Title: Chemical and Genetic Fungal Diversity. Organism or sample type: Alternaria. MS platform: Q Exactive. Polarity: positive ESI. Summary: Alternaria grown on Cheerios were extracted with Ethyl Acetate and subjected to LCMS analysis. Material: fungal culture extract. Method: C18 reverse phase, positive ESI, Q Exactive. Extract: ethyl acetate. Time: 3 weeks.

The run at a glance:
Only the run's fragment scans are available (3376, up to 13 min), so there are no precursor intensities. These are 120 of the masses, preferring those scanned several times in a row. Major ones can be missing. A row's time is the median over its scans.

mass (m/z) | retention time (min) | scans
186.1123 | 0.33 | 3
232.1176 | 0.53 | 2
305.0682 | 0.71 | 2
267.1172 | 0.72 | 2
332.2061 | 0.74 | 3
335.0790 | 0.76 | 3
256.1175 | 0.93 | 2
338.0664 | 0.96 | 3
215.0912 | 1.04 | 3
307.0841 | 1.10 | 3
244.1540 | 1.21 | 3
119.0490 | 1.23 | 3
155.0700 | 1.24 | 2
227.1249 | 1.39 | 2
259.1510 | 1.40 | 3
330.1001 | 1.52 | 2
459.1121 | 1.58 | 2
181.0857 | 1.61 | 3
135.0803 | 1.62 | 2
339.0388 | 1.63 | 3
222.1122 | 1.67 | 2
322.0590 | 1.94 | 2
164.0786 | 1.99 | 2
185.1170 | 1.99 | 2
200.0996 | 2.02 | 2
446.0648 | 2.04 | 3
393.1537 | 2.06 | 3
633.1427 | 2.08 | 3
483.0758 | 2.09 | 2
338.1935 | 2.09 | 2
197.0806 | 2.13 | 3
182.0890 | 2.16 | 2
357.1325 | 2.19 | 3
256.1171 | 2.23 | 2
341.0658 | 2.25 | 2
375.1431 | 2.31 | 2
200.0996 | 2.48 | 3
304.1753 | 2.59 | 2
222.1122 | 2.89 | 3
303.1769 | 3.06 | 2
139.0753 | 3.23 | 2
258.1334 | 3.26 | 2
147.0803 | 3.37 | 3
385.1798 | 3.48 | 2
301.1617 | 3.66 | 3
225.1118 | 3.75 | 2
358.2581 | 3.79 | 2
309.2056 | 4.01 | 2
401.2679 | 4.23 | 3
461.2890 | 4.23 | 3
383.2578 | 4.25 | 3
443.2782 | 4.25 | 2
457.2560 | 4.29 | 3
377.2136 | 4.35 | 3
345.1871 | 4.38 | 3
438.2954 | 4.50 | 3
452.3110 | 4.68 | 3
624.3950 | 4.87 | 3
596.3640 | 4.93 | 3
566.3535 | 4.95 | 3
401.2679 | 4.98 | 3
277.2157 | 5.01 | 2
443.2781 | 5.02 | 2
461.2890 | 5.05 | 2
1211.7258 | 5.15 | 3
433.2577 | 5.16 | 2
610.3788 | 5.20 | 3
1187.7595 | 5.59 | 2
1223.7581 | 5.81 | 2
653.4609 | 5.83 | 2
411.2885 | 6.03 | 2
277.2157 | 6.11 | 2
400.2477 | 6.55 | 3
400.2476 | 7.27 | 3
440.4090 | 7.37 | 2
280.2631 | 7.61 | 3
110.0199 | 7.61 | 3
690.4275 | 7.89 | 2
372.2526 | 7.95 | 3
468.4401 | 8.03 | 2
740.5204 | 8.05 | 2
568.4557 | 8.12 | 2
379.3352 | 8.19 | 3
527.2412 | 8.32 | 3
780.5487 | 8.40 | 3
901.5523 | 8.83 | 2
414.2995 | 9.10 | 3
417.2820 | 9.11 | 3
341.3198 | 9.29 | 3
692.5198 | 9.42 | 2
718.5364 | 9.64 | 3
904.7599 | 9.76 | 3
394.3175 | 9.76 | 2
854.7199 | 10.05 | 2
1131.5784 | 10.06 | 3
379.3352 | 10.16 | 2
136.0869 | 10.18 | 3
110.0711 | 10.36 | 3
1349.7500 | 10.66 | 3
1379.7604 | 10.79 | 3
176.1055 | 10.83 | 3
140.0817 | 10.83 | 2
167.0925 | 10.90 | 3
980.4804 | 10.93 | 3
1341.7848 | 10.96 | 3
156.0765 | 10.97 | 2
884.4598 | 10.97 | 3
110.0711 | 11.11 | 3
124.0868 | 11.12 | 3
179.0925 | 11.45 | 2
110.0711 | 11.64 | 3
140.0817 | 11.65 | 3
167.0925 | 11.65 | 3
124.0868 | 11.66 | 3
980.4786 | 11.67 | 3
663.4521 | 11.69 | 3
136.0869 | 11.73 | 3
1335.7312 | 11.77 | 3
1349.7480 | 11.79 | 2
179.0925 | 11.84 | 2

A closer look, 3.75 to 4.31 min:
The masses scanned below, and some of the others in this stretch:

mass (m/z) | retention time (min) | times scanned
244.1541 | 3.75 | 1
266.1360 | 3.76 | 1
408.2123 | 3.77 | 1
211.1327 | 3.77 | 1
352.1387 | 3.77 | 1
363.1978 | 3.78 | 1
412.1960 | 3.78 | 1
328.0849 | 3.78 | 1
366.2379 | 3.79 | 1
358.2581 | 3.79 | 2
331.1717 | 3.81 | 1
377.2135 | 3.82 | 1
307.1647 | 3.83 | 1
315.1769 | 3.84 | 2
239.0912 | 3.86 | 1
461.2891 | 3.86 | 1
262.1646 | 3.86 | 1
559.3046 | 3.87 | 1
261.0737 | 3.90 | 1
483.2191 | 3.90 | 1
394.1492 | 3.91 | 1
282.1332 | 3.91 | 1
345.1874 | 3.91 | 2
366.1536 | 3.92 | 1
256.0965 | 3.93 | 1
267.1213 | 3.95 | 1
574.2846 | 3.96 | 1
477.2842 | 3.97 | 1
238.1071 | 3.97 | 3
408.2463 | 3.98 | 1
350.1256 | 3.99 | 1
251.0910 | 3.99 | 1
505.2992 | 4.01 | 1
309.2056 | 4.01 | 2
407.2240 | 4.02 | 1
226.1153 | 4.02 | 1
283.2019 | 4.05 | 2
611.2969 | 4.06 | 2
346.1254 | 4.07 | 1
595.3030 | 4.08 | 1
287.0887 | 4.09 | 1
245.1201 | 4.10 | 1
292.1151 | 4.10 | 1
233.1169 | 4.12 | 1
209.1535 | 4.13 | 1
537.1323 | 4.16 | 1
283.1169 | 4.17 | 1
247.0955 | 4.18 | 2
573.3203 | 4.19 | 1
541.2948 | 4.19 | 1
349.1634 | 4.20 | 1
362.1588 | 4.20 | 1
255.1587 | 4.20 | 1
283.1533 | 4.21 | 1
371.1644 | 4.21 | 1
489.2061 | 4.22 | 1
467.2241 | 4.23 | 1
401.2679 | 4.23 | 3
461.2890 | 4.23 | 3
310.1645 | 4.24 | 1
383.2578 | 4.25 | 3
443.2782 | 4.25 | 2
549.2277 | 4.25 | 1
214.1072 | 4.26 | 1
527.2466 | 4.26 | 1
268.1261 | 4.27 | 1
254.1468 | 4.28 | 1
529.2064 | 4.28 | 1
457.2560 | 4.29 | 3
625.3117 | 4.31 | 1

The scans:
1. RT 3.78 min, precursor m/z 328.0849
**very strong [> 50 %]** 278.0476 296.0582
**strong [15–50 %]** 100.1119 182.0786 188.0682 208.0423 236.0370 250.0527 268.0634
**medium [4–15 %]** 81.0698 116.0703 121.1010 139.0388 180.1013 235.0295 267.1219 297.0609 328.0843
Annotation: C14H18NO6S+; most likely C14H17NO6S as [M+H]+. No structure assigned.
Assigned peaks:
  328.0843 C14H18NO6S+ (precursor)
  296.0582 C13H14NO5S+ (loss of CH4O)
  278.0476 C13H12NO4S+
  268.0634 C12H14NO4S+ (loss of C2H4O2)
  250.0527 C12H12NO3S+ (loss of C2H6O3)
  236.0370 C11H10NO3S+ (loss of C3H8O3)
  235.0295 C11H9NO3S+•
  208.0423 C10H10NO2S+
  180.1013 C10H14NO2+
  139.0388 C7H7O3+
  121.1010 C9H13+
  116.0703 C5H10NO2+
  100.1119 C6H14N+
  81.0698 C6H9+

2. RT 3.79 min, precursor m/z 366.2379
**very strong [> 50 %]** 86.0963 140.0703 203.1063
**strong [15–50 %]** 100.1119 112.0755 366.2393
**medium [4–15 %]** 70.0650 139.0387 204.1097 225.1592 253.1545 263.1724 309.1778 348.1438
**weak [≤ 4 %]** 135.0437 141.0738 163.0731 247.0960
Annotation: Formula candidates: C19H32N3O4+ 0.60. The first would be C19H31N3O4 as [M+H]+. Under C19H32N3O4+: fragments: 253.1545 C13H21N2O3+, 225.1592 C12H21N2O2+, 203.1063 C13H15O2+, 140.0703 C7H10NO2+, 139.0387 C7H7O3+, 112.0755 C6H10NO+, 100.1119 C6H14N+, 86.0963 C5H12N+, 70.0650 C4H8N+.

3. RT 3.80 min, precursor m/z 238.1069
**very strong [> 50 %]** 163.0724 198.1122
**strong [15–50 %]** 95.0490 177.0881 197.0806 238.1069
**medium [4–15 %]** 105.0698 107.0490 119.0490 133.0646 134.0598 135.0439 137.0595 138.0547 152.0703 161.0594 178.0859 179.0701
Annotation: The ion is C12H16NO4+.

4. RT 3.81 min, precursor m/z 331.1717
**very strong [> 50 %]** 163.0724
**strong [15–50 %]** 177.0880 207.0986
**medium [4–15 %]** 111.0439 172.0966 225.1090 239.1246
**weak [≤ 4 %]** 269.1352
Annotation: Best ion formula, uncertain: C12H23N6O5+.
Assigned peaks:
  239.1246 C9H15N6O2+ (loss of C3H8O3)
  225.1090 C8H13N6O2+
  177.0880 C7H9N6+
  172.0966 C8H14NO3+
  163.0724 C6H7N6+
  111.0439 C6H7O2+
Chance of each structure:
  8% COCN(COC)c1nc(NC=O)nc(N(COC)COC)n1 as [M+H]+
  6% COCN(CO)c1nc(N(CO)COC)nc(N(CO)COC)n1 as [M+H-H2O]+
  3% COCN(CO)c1nc(N(CO)CO)nc(N(COC)COC)n1 as [M+H-H2O]+
  83% something else

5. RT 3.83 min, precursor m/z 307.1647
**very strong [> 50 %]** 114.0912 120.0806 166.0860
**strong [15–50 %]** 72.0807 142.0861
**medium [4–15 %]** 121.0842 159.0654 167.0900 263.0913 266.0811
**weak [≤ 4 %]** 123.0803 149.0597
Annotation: Tentatively Acetyl-valyl-phenylalanine, CC(=O)NC(C(=O)NC(Cc1ccccc1)C(=O)O)C(C)C or a related isomer (C16H22N2O4, [M+H]+). Likely class: Carboxylic acids and derivatives.
Assigned peaks:
  166.0860 C9H12NO2+
  159.0654 C7H11O4+
  142.0861 C7H12NO2+
  120.0806 C8H10N+
  114.0912 C6H12NO+
  72.0807 C4H10N+

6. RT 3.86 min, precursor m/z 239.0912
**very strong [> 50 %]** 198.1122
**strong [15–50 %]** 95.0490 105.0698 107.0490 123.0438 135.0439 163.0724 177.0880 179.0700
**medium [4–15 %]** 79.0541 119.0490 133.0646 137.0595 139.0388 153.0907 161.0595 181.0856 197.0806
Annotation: The ion is C12H15O5+. A better scan would help confirm this. Some main peaks are unassigned, so the spectrum may be mixed.

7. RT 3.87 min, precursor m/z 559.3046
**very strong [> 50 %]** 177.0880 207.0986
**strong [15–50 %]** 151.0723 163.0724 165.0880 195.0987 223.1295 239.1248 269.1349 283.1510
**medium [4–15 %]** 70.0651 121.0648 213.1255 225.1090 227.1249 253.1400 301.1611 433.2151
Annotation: Fragments with one fitting formula: 121.0648 C8H9O+.

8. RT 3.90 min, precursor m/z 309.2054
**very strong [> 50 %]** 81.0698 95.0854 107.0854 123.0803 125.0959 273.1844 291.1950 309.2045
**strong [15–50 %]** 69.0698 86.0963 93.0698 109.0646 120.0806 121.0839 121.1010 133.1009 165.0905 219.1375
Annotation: Mass differences fit H2O to 291.1950, 2 H2O to 273.1844. Fragments with one fitting formula: 133.1009 C10H13+, 125.0959 C8H13O+, 123.0803 C8H11O+, 121.1010 C9H13+, 120.0806 C8H10N+, 109.0646 C7H9O+, 107.0854 C8H11+, 95.0854 C7H11+, 93.0698 C7H9+, 86.0963 C5H12N+, 81.0698 C6H9+, 69.0698 C5H9+.

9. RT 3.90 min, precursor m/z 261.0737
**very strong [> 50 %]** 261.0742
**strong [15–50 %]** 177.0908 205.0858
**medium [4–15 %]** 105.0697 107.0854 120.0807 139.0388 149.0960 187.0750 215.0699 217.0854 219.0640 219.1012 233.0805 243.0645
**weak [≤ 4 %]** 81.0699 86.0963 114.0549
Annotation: Mass differences fit C2H2O to 219.0640. Fragments with one fitting formula: 149.0960 C10H13O+, 139.0388 C7H7O3+, 114.0549 C5H8NO2+, 107.0854 C8H11+, 105.0697 C8H9+, 86.0963 C5H12N+, 81.0699 C6H9+.

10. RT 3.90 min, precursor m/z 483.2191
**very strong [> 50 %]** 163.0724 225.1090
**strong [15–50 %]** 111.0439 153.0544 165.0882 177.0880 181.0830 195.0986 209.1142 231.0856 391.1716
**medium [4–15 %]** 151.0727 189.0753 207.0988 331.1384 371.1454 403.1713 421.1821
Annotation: Formula candidates: C22H36NaO10+ 0.37. Fragments with one fitting formula: 153.0544 C8H9O3+, 111.0439 C6H7O2+.

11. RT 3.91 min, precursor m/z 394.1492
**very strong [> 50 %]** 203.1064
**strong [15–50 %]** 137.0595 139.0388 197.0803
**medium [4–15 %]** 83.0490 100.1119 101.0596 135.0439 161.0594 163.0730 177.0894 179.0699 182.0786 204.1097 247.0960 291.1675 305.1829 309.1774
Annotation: Best ion formula, uncertain: C19H24NO8+.
Assigned peaks:
  247.0960 C14H15O4+
  203.1064 C13H15O2+
  197.0803 C10H13O4+
  179.0699 C10H11O3+
  161.0594 C10H9O2+
  139.0388 C7H7O3+
  137.0595 C8H9O2+
  135.0439 C8H7O2+
  101.0596 C5H9O2+
  83.0490 C5H7O+

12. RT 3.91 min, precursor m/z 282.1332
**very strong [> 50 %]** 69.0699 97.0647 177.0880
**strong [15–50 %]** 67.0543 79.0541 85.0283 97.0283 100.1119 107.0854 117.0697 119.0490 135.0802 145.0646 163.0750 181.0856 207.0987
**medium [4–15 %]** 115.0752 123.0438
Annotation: The ion is C14H20NO5+.
Assigned peaks:
  181.0856 C10H13O3+
  163.0750 C10H11O2+
  145.0646 C10H9O+
  135.0802 C9H11O+
  123.0438 C7H7O2+
  119.0490 C8H7O+
  117.0697 C9H9+
  115.0752 C6H11O2+
  107.0854 C8H11+
  100.1119 C6H14N+
  97.0647 C6H9O+
  97.0283 C5H5O2+
  85.0283 C4H5O2+
  79.0541 C6H7+
  69.0699 C5H9+
  67.0543 C5H7+

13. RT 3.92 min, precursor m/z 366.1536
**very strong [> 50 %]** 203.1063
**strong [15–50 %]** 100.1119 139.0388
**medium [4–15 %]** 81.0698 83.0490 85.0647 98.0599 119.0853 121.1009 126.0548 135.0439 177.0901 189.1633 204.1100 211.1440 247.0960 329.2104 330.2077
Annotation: Best ion formula, uncertain: C18H24NO7+. The call may need more than this one scan.
Assigned peaks:
  247.0960 C14H15O4+
  203.1063 C13H15O2+
  189.1633 C14H21+
  177.0901 C11H13O2+
  139.0388 C7H7O3+
  135.0439 C8H7O2+
  121.1009 C9H13+
  119.0853 C9H11+
  85.0647 C5H9O+
  83.0490 C5H7O+
  81.0698 C6H9+

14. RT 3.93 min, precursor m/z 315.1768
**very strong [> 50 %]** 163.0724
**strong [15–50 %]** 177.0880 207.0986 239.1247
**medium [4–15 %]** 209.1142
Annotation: Best ion formula, uncertain: C12H23N6O4+. This ion alone may not settle the call.
Assigned peaks:
  239.1247 C9H15N6O2+ (loss of C3H8O2)
  209.1142 C8H13N6O+
  163.0724 C6H7N6+

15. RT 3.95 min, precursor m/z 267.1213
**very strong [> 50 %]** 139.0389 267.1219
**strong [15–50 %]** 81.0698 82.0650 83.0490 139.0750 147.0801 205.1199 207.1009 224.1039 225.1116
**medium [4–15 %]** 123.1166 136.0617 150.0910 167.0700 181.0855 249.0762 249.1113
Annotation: Best ion formula, uncertain: C14H19O5+. A better scan would help confirm this.
Assigned peaks:
  267.1219 C14H19O5+ (precursor)
  249.1113 C14H17O4+ (loss of H2O)
  225.1116 C12H17O4+ (loss of C2H2O)
  224.1039 C12H16O4+•
  207.1009 C12H15O3+ (loss of C2H4O2)
  181.0855 C10H13O3+ (loss of C4H6O2)
  167.0700 C9H11O3+
  147.0801 C10H11O+
  139.0750 C8H11O2+
  139.0389 C7H7O3+
  123.1166 C9H15+
  83.0490 C5H7O+
  81.0698 C6H9+

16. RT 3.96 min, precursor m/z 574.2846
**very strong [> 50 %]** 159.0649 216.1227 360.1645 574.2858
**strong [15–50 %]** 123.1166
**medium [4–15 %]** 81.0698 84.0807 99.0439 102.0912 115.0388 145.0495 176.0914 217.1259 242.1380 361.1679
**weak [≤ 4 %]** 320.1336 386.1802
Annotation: Best ion formula, uncertain: C27H44NO12+.
Assigned peaks:
  574.2858 C27H44NO12+ (precursor)
  360.1645 C16H26NO8+
  242.1380 C12H20NO4+
  216.1227 C10H18NO4+
  176.0914 C7H14NO4+
  159.0649 C7H11O4+
  145.0495 C6H9O4+
  123.1166 C9H15+
  115.0388 C5H7O3+
  102.0912 C5H12NO+
  99.0439 C5H7O2+
  84.0807 C5H10N+
  81.0698 C6H9+

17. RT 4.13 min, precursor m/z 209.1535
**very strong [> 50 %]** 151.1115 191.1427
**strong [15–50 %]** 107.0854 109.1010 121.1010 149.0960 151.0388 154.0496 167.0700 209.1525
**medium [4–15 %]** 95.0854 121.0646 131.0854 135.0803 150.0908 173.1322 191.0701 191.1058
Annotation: C13H21O2+; most likely C13H20O2 as [M+H]+. No structure assigned.
Assigned peaks:
  209.1525 C13H21O2+ (precursor)
  191.1427 C13H19O+ (loss of H2O)
  173.1322 C13H17+ (loss of 2 H2O)
  151.1115 C10H15O+ (loss of C3H6O)
  149.0960 C10H13O+ (loss of C3H8O)
  135.0803 C9H11O+ (loss of C4H10O)
  131.0854 C10H11+
  121.1010 C9H13+ (loss of C4H8O2)
  121.0646 C8H9O+ (loss of C5H12O)
  109.1010 C8H13+
  107.0854 C8H11+
  95.0854 C7H11+
Chance of each structure for C13H20O2 [M+H]+:
  11% CC(=O)C=CC12OC1(C)CCCC2(C)C
  6% 3,3,5-trimethyl-4-[(E)-3-oxobut-1-enyl]cyclohexan-1-one, CC(=O)C=CC1C(C)CC(=O)CC1(C)C
  83% something else

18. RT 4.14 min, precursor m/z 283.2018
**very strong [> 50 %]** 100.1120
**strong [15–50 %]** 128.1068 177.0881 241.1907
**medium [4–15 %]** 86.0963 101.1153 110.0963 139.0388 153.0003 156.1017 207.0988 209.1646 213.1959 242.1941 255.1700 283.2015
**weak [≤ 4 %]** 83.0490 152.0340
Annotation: Mass differences fit C2H4 to 255.1700, C2H2O to 241.1907. Fragments with one fitting formula: 139.0388 C7H7O3+, 128.1068 C7H14NO+, 100.1120 C6H14N+, 86.0963 C5H12N+.

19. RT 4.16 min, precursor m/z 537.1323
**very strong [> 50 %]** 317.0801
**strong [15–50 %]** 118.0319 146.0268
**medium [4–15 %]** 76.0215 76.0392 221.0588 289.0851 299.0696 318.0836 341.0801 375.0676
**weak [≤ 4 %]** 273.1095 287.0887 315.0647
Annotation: Best ion formula, uncertain: C27H25N2O8S+.
Assigned peaks:
  375.0676 C22H15O4S+
  146.0268 C5H8NO2S+
  118.0319 C4H8NOS+
  76.0392 C2H6NO2+
  76.0215 C2H6NS+

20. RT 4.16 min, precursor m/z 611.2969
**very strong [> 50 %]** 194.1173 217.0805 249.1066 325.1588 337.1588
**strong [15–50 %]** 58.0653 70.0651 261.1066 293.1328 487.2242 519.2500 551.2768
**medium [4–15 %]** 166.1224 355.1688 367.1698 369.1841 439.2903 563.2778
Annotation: Mass differences fit C2H4O2 to 551.2768. Fragments with one fitting formula: 166.1224 C10H16NO+, 70.0651 C4H8N+, 58.0653 C3H8N+.

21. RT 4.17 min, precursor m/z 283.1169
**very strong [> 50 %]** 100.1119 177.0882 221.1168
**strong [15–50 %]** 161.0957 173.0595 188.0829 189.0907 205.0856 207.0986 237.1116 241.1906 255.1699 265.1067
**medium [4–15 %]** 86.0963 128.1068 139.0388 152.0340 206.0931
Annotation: Mass differences fit H2O to 265.1067, CH2O2 to 237.1116. Fragments with one fitting formula: 139.0388 C7H7O3+, 128.1068 C7H14NO+, 100.1119 C6H14N+, 86.0963 C5H12N+.

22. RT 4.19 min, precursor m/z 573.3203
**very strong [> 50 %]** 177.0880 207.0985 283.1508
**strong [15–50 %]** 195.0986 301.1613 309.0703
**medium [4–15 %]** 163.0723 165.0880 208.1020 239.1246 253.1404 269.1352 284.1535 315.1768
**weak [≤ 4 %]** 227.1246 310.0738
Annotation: Best ion formula, uncertain: C36H45O6+. This ion alone may not settle the call. Some main peaks are unassigned, so the spectrum may be mixed.

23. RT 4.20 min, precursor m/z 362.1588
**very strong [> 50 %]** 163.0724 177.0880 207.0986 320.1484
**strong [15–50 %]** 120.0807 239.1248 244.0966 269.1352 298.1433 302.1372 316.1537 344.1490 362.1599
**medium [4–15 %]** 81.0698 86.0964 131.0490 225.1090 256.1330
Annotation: C19H24NO6+; most likely C19H23NO6 as [M+H]+. No structure assigned.

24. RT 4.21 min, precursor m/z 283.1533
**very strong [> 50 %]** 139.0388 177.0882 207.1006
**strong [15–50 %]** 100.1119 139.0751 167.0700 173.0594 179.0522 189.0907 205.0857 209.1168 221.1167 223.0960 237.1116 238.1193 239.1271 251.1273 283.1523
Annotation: Probably not a sample metabolite as such: calcium adduct ion, CaC9H27N2O5+.

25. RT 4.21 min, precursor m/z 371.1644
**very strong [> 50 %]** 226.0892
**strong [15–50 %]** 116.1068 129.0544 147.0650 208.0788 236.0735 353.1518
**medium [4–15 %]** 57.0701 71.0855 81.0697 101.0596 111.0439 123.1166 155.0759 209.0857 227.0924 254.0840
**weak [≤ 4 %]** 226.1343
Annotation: Fragments with one fitting formula: 147.0650 C6H11O4+, 129.0544 C6H9O3+, 123.1166 C9H15+, 116.1068 C6H14NO+, 111.0439 C6H7O2+, 101.0596 C5H9O2+, 71.0855 C5H11+, 57.0701 C4H9+.

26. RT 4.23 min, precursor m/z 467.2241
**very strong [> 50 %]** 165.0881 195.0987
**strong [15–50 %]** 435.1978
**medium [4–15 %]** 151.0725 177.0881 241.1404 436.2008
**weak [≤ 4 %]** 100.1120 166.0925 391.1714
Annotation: C22H36NaO9+; most likely C22H36O9 as [M+Na]+. No structure assigned. A better scan would help confirm this.
Assigned peaks:
  435.1978 C21H32NaO8+ (loss of CH4O)
  241.1404 C11H22NaO4+
  195.0987 C9H16NaO3+
  177.0881 C9H14NaO2+
  165.0881 C8H14NaO2+
  151.0725 C7H12NaO2+

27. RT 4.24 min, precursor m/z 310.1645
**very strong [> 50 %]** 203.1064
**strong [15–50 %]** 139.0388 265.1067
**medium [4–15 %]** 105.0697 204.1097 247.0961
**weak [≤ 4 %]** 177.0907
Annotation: C16H24NO5+; most likely C16H20O5 as [M+NH4]+. No structure assigned.
Assigned peaks:
  265.1067 C14H17O5+ (loss of C2H7N)
  247.0961 C14H15O4+
  203.1064 C13H15O2+
  139.0388 C7H7O3+
  105.0697 C8H9+

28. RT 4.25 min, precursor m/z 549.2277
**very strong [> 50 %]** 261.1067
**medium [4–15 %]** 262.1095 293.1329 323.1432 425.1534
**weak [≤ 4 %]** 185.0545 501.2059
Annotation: No annotation.

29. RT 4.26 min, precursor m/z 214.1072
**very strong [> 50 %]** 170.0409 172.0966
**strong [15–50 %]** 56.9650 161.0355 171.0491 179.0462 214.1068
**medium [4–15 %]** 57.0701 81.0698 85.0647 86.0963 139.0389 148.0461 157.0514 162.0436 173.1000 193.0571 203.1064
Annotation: C10H16NO4+; most likely C10H15NO4 as [M+H]+. No structure assigned. Some main peaks are unassigned, so the spectrum may be mixed.

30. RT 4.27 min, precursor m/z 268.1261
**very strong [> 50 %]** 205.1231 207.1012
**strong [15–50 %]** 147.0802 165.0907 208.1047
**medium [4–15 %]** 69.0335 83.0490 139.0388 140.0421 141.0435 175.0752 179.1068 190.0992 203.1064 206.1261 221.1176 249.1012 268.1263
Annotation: Fragments with one fitting formula: 83.0490 C5H7O+, 69.0335 C4H5O+.

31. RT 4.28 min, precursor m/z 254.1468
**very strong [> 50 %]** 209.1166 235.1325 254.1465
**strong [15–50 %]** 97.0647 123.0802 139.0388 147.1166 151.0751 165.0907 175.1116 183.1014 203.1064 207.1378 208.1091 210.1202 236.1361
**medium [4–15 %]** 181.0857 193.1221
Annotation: Fragments with one fitting formula: 97.0647 C6H9O+.

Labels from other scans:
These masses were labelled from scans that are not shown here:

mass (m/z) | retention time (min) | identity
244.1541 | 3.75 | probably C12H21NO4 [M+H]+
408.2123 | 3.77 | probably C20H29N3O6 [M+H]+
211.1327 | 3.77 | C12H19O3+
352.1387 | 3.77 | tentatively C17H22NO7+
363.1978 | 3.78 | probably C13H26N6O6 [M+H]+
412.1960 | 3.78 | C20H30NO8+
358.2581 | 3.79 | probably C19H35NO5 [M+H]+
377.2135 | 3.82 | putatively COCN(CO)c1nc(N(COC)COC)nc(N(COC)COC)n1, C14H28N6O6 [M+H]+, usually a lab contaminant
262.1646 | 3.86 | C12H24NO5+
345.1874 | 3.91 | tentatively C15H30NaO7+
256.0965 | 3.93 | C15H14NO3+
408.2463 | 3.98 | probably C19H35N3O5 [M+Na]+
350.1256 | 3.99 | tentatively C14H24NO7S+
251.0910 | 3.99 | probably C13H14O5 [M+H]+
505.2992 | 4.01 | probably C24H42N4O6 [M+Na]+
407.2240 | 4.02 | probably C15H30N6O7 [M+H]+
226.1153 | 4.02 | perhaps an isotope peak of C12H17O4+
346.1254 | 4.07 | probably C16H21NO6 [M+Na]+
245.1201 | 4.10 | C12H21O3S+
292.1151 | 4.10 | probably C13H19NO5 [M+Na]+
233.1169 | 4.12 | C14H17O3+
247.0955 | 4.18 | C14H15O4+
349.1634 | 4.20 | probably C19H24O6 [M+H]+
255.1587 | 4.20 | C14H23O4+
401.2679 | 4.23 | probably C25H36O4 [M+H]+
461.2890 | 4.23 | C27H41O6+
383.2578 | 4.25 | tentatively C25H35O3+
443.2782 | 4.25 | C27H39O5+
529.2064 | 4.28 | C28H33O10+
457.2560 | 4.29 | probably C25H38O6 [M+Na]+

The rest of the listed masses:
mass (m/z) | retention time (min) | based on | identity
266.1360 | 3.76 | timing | probably [M+Na]+ of the molecule that gives 244.1541 (C12H21NO4)
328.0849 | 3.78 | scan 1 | probably C14H17NO6S [M+H]+
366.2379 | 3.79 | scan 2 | not assigned
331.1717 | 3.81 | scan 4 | tentatively C12H23N6O5+
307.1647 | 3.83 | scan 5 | tentatively Acetyl-valyl-phenylalanine or an isomer, C16H22N2O4 [M+H]+
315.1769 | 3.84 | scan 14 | tentatively C12H23N6O4+
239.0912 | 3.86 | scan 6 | probably C12H15O5+ (the spectrum may be mixed)
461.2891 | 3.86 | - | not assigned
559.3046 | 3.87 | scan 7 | not assigned
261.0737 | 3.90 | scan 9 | not assigned
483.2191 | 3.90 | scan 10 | not assigned
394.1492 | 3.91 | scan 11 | tentatively C19H24NO8+
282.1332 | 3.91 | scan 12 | C14H20NO5+
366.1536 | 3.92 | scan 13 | tentatively C18H24NO7+
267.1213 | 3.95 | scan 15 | tentatively C14H19O5+
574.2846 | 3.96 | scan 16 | tentatively C27H44NO12+
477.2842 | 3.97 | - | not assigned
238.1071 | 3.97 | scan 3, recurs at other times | probably C12H16NO4+ (perhaps background, or a peak's tail)
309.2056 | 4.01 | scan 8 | not assigned
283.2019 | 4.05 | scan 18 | not assigned
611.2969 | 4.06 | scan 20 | not assigned
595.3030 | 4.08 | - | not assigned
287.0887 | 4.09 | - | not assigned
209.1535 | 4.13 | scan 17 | probably C13H20O2 [M+H]+
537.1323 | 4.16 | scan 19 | tentatively C27H25N2O8S+
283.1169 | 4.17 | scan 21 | not assigned
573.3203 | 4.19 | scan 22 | tentatively C36H45O6+ (the spectrum may be mixed)
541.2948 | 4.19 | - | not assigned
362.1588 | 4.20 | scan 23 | probably C19H23NO6 [M+H]+
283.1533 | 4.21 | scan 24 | probably a calcium adduct ion
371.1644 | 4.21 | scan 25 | not assigned
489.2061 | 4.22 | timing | probably [M+2Na-H]+ of the molecule that gives 467.2241 (C22H36O9)
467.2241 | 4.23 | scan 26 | probably C22H36O9 [M+Na]+
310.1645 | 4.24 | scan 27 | probably C16H20O5 [M+NH4]+
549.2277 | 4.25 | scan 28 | not assigned
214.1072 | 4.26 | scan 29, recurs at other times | probably C10H15NO4 [M+H]+ (the spectrum may be mixed) (perhaps background, or a peak's tail)
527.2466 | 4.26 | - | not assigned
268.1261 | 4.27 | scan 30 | not assigned
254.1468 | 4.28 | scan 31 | not assigned
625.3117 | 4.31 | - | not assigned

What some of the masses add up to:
- At 3.75 min, 2 masses probably come from one molecule, C12H21NO4: 244.1541 [M+H]+ and 266.1360 [M+Na]+.
- At 4.23 min, 2 masses probably come from one molecule, C22H36O9: 467.2241 [M+Na]+ and 489.2061 [M+2Na-H]+.